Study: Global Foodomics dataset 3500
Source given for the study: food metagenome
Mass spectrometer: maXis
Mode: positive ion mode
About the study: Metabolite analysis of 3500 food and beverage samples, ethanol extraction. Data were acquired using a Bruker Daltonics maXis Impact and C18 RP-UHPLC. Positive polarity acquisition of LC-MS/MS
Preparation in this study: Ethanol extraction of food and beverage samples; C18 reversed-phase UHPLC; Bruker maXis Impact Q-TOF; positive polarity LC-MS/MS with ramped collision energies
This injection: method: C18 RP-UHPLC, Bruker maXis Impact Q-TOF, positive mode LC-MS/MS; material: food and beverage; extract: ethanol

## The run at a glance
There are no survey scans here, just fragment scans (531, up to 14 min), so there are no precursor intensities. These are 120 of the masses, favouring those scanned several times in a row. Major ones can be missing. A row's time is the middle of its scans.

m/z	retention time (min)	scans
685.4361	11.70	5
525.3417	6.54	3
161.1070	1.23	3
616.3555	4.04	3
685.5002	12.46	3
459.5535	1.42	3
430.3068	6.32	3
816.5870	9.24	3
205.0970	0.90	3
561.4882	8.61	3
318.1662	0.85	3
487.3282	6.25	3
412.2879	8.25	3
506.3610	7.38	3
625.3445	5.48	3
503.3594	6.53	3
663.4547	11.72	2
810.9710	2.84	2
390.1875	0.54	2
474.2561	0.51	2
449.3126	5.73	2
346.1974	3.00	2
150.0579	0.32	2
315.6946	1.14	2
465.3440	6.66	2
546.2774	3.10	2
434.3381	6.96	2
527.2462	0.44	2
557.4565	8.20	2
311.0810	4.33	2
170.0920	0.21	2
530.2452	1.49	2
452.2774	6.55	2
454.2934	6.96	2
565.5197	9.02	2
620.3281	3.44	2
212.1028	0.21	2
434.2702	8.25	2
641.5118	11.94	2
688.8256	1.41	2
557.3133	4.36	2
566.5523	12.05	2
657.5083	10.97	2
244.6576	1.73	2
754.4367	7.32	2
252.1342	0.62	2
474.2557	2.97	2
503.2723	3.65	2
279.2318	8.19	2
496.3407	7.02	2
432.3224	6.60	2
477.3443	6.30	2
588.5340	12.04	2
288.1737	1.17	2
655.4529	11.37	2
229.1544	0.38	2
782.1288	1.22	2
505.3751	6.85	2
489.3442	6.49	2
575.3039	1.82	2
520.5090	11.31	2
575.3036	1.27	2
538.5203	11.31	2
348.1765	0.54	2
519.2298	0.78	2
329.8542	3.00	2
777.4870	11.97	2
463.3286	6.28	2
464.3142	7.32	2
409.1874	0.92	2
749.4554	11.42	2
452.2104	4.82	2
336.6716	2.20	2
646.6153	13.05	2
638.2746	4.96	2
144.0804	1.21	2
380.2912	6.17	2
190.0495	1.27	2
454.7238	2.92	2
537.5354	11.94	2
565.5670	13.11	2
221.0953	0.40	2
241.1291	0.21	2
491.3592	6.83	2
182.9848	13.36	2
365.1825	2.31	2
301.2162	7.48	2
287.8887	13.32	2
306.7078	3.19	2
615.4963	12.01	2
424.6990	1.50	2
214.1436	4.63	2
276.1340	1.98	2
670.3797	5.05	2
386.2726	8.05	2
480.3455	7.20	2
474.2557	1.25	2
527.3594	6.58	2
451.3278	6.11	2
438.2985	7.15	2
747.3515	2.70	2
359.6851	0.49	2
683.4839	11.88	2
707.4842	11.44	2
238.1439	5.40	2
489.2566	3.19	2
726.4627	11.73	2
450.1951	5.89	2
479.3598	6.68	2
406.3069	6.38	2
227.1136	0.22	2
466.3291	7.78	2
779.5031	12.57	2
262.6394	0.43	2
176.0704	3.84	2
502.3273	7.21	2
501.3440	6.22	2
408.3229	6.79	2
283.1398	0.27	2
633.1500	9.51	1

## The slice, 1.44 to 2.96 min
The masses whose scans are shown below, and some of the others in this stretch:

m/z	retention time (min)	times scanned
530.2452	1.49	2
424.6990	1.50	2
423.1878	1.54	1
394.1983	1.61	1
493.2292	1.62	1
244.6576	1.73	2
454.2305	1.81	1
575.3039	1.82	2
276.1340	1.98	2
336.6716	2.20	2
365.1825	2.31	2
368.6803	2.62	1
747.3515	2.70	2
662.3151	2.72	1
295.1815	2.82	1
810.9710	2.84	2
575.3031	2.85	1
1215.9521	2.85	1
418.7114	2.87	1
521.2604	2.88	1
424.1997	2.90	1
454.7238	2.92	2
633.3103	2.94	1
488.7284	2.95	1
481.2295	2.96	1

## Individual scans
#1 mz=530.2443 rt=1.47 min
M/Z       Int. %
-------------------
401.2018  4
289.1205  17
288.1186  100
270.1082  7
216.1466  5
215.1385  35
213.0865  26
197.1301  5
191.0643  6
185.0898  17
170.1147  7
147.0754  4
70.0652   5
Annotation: Ion C22H36N5O10+, likely [M+H]+ of C22H35N5O10; structure open. Estimated probability 1.00.
Structure candidates for C22H35N5O10 [M+H]+, most likely first:
  CCC(C)C(NC(=O)C(N)CCC(=O)O)C(=O)N1CCCC1C(=O)NC(CC(=O)O)C(=O)NCC(=O)O (in silico) 0.09
  CC(C)CC(NC(=O)C(N)CCC(=O)O)C(=O)N1CCCC1C(=O)NC(CC(=O)O)C(=O)NCC(=O)O (in silico) 0.06
  something else 0.85
Fragment ions:
  m/z 70.0652 C4H8N+
  m/z 147.0754 C5H11N2O3+
  m/z 185.0898 C6H11N5O2+•
  m/z 213.0865 C9H13N2O4+
  m/z 215.1385 C10H19N2O3+
  m/z 270.1082 C11H16N3O5+
  m/z 288.1186 C11H18N3O6+
  m/z 401.2018 C17H29N4O7+ (loss of C5H7NO3)

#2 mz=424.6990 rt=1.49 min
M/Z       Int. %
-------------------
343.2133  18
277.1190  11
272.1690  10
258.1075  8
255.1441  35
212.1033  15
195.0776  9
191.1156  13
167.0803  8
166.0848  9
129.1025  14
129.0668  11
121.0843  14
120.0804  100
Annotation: By mass alone: 129.1025 C6H13N2O+, 120.0804 C8H10N+. Often a marker: 120.0804 (phenylalanine immonium); isomers are possible. Formula: undetermined. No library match.

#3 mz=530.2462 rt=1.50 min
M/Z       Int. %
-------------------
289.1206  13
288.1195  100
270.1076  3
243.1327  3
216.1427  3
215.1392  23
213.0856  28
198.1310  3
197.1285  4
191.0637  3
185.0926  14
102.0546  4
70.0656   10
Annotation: Composition C22H36N5O10+; not identified further. Estimated probability 1.00.
Fragment ions:
  m/z 70.0656 C4H8N+
  m/z 102.0546 C4H8NO2+
  m/z 185.0926 C8H13N2O3+
  m/z 197.1285 C10H17N2O2+
  m/z 215.1392 C10H19N2O3+
  m/z 288.1195 C11H18N3O6+

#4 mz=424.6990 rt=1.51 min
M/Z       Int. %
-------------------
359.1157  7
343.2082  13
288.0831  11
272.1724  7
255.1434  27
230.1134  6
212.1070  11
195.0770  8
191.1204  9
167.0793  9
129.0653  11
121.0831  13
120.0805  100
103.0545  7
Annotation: By mass alone: 129.0653 C5H9N2O2+, 120.0805 C8H10N+, 103.0545 C8H7+. Often a marker: 120.0805 (phenylalanine immonium); isomers are possible. Formula: undetermined. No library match.

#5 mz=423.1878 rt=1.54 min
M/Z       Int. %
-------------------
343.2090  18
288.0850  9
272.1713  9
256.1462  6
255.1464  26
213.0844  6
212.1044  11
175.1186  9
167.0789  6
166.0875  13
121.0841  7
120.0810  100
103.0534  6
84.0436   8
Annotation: By mass alone: 120.0810 C8H10N+, 103.0534 C8H7+, 84.0436 C4H6NO+. Often a marker: 120.0810 (phenylalanine immonium); isomers are possible. Formula: undetermined. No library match.

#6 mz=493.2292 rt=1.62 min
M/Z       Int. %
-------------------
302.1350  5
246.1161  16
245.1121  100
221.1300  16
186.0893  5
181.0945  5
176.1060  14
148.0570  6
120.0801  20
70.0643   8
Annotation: By mass alone: 120.0801 C8H10N+, 70.0643 C4H8N+. Often a marker: 120.0801 (phenylalanine immonium); isomers are possible. Formula: undetermined. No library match.

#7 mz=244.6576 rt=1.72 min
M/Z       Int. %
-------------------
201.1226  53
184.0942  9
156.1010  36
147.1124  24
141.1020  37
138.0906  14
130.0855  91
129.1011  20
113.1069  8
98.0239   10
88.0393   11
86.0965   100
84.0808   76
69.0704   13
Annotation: Formula: undetermined. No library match.

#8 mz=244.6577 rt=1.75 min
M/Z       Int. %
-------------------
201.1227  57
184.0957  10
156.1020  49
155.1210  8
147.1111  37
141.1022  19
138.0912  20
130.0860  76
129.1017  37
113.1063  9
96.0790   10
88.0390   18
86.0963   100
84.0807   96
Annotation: Formula: undetermined. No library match.

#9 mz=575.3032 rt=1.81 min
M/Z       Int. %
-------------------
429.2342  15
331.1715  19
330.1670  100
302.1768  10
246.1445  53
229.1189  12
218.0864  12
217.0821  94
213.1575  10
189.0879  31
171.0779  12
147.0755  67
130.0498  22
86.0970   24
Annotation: Ion C24H43N6O10+, likely [M+H]+ of C24H42N6O10; structure open. Estimated probability 1.00.
Fragment ions:
  m/z 86.0970 C5H12N+
  m/z 130.0498 C5H8NO3+
  m/z 147.0755 C5H11N2O3+
  m/z 171.0779 C10H9N3+•
  m/z 189.0879 C8H9N6+
  m/z 246.1445 C10H20N3O4+
  m/z 302.1768 C21H22N2+•
  m/z 429.2342 C19H33N4O7+ (loss of C5H10N2O3)

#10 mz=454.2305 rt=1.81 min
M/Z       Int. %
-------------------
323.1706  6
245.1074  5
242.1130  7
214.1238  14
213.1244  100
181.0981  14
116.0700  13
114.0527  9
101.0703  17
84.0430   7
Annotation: Ion C20H32N5O7+, likely [M+H]+ of C20H31N5O7; structure open.

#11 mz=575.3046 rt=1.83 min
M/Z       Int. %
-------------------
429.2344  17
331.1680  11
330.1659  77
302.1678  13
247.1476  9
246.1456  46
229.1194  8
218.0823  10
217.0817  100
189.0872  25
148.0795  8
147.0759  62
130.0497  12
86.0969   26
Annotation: Ion C24H43N6O10+, likely [M+H]+ of C24H42N6O10; structure open. Estimated probability 1.00.
Fragment ions:
  m/z 86.0969 C5H12N+
  m/z 130.0497 C5H8NO3+
  m/z 147.0759 C5H11N2O3+
  m/z 229.1194 C11H13N6+
  m/z 302.1678 C8H24N5O7+
  m/z 330.1659 C14H24N3O6+
  m/z 429.2344 C19H33N4O7+ (loss of C5H10N2O3)

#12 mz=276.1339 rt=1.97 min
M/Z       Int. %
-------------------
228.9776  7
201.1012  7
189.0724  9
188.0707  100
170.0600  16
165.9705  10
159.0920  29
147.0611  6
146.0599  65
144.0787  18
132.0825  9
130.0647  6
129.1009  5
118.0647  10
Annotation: [M+H]+ of C14H17N3O3; probably Alanyl-tryptophan, CC(N)C(=O)NC(Cc1c[nH]c2ccccc12)C(=O)O or a near isomer. Estimated probability 0.71.
Fragment ions:
  m/z 118.0647 C8H8N+ (loss of C6H10N2O3)
  m/z 130.0647 C9H8N+ (loss of C5H10N2O3)
  m/z 146.0599 C9H8NO+ (loss of C5H10N2O2)
  m/z 159.0920 C10H11N2+ (loss of C4H7NO3)
  m/z 170.0600 C11H8NO+ (loss of C3H10N2O2)
  m/z 188.0707 C11H10NO2+ (loss of C3H8N2O)
  m/z 201.1012 C12H13N2O+ (loss of C2H5NO2)

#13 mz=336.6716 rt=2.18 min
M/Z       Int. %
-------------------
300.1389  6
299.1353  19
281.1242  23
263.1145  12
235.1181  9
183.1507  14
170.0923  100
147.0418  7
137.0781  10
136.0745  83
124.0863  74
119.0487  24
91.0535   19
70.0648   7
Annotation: By mass alone: 124.0863 C6H10N3+, 91.0535 C7H7+, 70.0648 C4H8N+. Often a marker: 91.0535 (benzyl or tropylium); isomers are possible. Formula: undetermined. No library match.

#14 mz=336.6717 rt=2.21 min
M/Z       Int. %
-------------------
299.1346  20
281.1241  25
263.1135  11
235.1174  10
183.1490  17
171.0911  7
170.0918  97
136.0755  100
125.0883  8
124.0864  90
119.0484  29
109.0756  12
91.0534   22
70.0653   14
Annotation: By mass alone: 124.0864 C6H10N3+, 109.0756 C6H9N2+, 91.0534 C7H7+, 70.0653 C4H8N+. Often a marker: 91.0534 (benzyl or tropylium); isomers are possible. Formula: undetermined. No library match.

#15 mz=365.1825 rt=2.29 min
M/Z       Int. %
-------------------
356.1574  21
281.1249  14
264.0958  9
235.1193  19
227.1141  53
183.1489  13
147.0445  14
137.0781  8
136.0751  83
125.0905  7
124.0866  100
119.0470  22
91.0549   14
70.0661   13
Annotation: By mass alone: 124.0866 C6H10N3+, 91.0549 C7H7+. Formula: undetermined. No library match.

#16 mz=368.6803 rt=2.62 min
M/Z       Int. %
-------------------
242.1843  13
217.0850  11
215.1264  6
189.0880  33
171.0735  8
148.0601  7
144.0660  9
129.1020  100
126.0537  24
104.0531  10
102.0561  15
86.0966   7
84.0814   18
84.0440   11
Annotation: By mass alone: 144.0660 C6H10NO3+, 86.0966 C5H12N+, 84.0814 C5H10N+, 84.0440 C4H6NO+. Often a marker: 84.0814 (lysine or pipecolate immonium); isomers are possible. Formula: undetermined. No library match.

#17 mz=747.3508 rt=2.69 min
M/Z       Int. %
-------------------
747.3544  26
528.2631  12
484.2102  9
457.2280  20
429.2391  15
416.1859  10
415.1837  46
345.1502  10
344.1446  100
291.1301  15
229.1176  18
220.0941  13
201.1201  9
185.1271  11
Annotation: Ion formula probably C30H51N8O14+. Estimated probability 0.69.
Fragment ions:
  m/z 220.0941 C8H10N7O+
  m/z 229.1176 C10H17N2O4+
  m/z 747.3544 C30H51N8O14+ (precursor)

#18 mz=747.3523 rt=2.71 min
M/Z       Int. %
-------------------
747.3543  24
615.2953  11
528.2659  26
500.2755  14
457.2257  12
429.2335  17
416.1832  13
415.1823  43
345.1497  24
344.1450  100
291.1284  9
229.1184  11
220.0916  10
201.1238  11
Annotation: Ion formula probably C30H51N8O14+. Estimated probability 0.69.
Fragment ions:
  m/z 201.1238 C9H17N2O3+
  m/z 220.0916 C7H14N3O5+
  m/z 291.1284 C10H19N4O6+
  m/z 500.2755 C27H38N3O6+
  m/z 747.3543 C30H51N8O14+ (precursor)

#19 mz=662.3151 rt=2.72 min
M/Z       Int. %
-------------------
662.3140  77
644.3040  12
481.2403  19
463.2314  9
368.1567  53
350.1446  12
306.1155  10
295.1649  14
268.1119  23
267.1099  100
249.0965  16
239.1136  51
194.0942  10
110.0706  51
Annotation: Ion C30H44N7O10+, likely [M+H]+ of C30H43N7O10; structure open. Estimated probability 0.99.
Structure candidates for C30H43N7O10 [M+H]+, most likely first:
  CC(C)CC(NC(=O)C(NC(=O)C(CCC(=O)O)NC(=O)C(N)Cc1cnc[nH]1)C(C)O)C(=O)NC(Cc1ccc(O)cc1)C(=O)O (in silico) 0.15
  something else 0.85
Fragment ions:
  m/z 110.0706 C5H8N3+
  m/z 239.1136 C10H15N4O3+
  m/z 644.3040 C30H42N7O9+ (loss of H2O)
  m/z 662.3140 C30H44N7O10+ (precursor)

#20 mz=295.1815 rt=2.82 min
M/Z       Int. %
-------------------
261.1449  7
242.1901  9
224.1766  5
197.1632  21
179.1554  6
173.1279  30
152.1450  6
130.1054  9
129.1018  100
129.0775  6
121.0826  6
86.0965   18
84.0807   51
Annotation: By mass alone: 86.0965 C5H12N+, 84.0807 C5H10N+. Often a marker: 86.0965 (leucine or isoleucine immonium), 84.0807 (lysine or pipecolate immonium); isomers are possible. Formula: undetermined. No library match.

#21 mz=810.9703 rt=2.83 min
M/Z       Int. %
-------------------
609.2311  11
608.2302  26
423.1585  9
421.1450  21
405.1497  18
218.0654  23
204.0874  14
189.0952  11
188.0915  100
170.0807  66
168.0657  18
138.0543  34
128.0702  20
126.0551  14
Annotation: By mass alone: 168.0657 C8H10NO3+, 126.0551 C6H8NO2+. Formula: undetermined. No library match.

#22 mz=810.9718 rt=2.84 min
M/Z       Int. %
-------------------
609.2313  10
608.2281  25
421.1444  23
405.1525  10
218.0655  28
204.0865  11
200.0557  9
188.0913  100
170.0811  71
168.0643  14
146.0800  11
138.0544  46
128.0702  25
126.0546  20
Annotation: By mass alone: 170.0811 C8H12NO3+, 146.0800 C6H12NO3+. Formula: undetermined. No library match.

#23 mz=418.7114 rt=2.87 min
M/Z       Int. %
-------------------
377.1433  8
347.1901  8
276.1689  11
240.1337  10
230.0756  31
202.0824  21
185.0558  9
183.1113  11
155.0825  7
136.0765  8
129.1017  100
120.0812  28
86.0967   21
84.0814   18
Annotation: By mass alone: 120.0812 C8H10N+, 86.0967 C5H12N+, 84.0814 C5H10N+. Often a marker: 120.0812 (phenylalanine immonium), 84.0814 (lysine or pipecolate immonium); isomers are possible. Formula: undetermined. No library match.

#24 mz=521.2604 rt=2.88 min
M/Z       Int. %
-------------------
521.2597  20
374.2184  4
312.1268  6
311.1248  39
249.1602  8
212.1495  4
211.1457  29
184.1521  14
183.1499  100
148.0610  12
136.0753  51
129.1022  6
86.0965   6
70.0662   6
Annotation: Ion C25H37N4O8+, likely [M+H]+ of C25H36N4O8; structure open. Estimated probability 1.00.
Structure candidates for C25H36N4O8 [M+H]+, most likely first:
  CCC(C)C(NC(=O)C1CCCN1)C(=O)NC(Cc1ccc(O)cc1)C(=O)NC(CCC(=O)O)C(=O)O (in silico) 0.15
  CC(C)CC(NC(=O)C1CCCN1)C(=O)NC(Cc1ccc(O)cc1)C(=O)NC(CCC(=O)O)C(=O)O (in silico) 0.09
  something else 0.76
Fragment ions:
  m/z 86.0965 C5H12N+
  m/z 129.1022 C6H13N2O+
  m/z 136.0753 C8H10NO+
  m/z 148.0610 C5H10NO4+
  m/z 183.1499 C10H19N2O+
  m/z 249.1602 C14H21N2O2+
  m/z 311.1248 C14H19N2O6+
  m/z 521.2597 C25H37N4O8+ (precursor)

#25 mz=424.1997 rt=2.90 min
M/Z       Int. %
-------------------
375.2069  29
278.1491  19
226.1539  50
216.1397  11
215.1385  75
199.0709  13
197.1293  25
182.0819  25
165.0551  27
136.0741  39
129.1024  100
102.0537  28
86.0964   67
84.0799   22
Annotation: By mass alone: 129.1024 C6H13N2O+, 86.0964 C5H12N+, 84.0799 C5H10N+. Often a marker: 86.0964 (leucine or isoleucine immonium), 84.0799 (lysine or pipecolate immonium); isomers are possible. Formula: undetermined. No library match.

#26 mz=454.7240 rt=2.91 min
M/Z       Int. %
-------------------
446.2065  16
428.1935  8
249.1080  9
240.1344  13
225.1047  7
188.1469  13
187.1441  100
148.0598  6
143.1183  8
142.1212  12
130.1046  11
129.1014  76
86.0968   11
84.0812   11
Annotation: By mass alone: 143.1183 C7H15N2O+, 86.0968 C5H12N+, 84.0812 C5H10N+. Formula: undetermined. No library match.

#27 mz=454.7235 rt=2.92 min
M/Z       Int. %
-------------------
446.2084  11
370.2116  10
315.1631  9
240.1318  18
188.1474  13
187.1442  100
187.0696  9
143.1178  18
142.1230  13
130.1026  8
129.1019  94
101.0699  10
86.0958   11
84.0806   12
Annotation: By mass alone: 143.1178 C7H15N2O+, 142.1230 C8H16NO+, 101.0699 C4H9N2O+, 86.0958 C5H12N+, 84.0806 C5H10N+. Formula: undetermined. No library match.

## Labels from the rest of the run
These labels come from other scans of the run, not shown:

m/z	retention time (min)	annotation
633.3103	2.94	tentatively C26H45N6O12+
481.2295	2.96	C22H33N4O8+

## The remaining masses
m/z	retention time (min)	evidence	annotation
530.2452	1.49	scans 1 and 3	probably C22H35N5O10 [M+H]+
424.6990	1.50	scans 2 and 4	unlabelled
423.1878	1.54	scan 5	unlabelled
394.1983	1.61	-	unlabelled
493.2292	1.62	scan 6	unlabelled
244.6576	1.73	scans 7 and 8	unlabelled
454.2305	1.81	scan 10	probably C20H31N5O7 [M+H]+
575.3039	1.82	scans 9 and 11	probably C24H42N6O10 [M+H]+
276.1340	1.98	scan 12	likely Alanyl-tryptophan or an isomer, C14H17N3O3 [M+H]+
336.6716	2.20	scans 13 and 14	unlabelled
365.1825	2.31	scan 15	unlabelled
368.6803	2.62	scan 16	unlabelled
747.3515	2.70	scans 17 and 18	tentatively C30H51N8O14+
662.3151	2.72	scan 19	probably C30H43N7O10 [M+H]+
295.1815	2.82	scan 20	unlabelled
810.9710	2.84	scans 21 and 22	unlabelled
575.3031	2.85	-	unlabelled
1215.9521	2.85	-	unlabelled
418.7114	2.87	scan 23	unlabelled
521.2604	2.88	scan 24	probably C25H36N4O8 [M+H]+
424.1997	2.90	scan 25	unlabelled
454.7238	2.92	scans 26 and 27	unlabelled
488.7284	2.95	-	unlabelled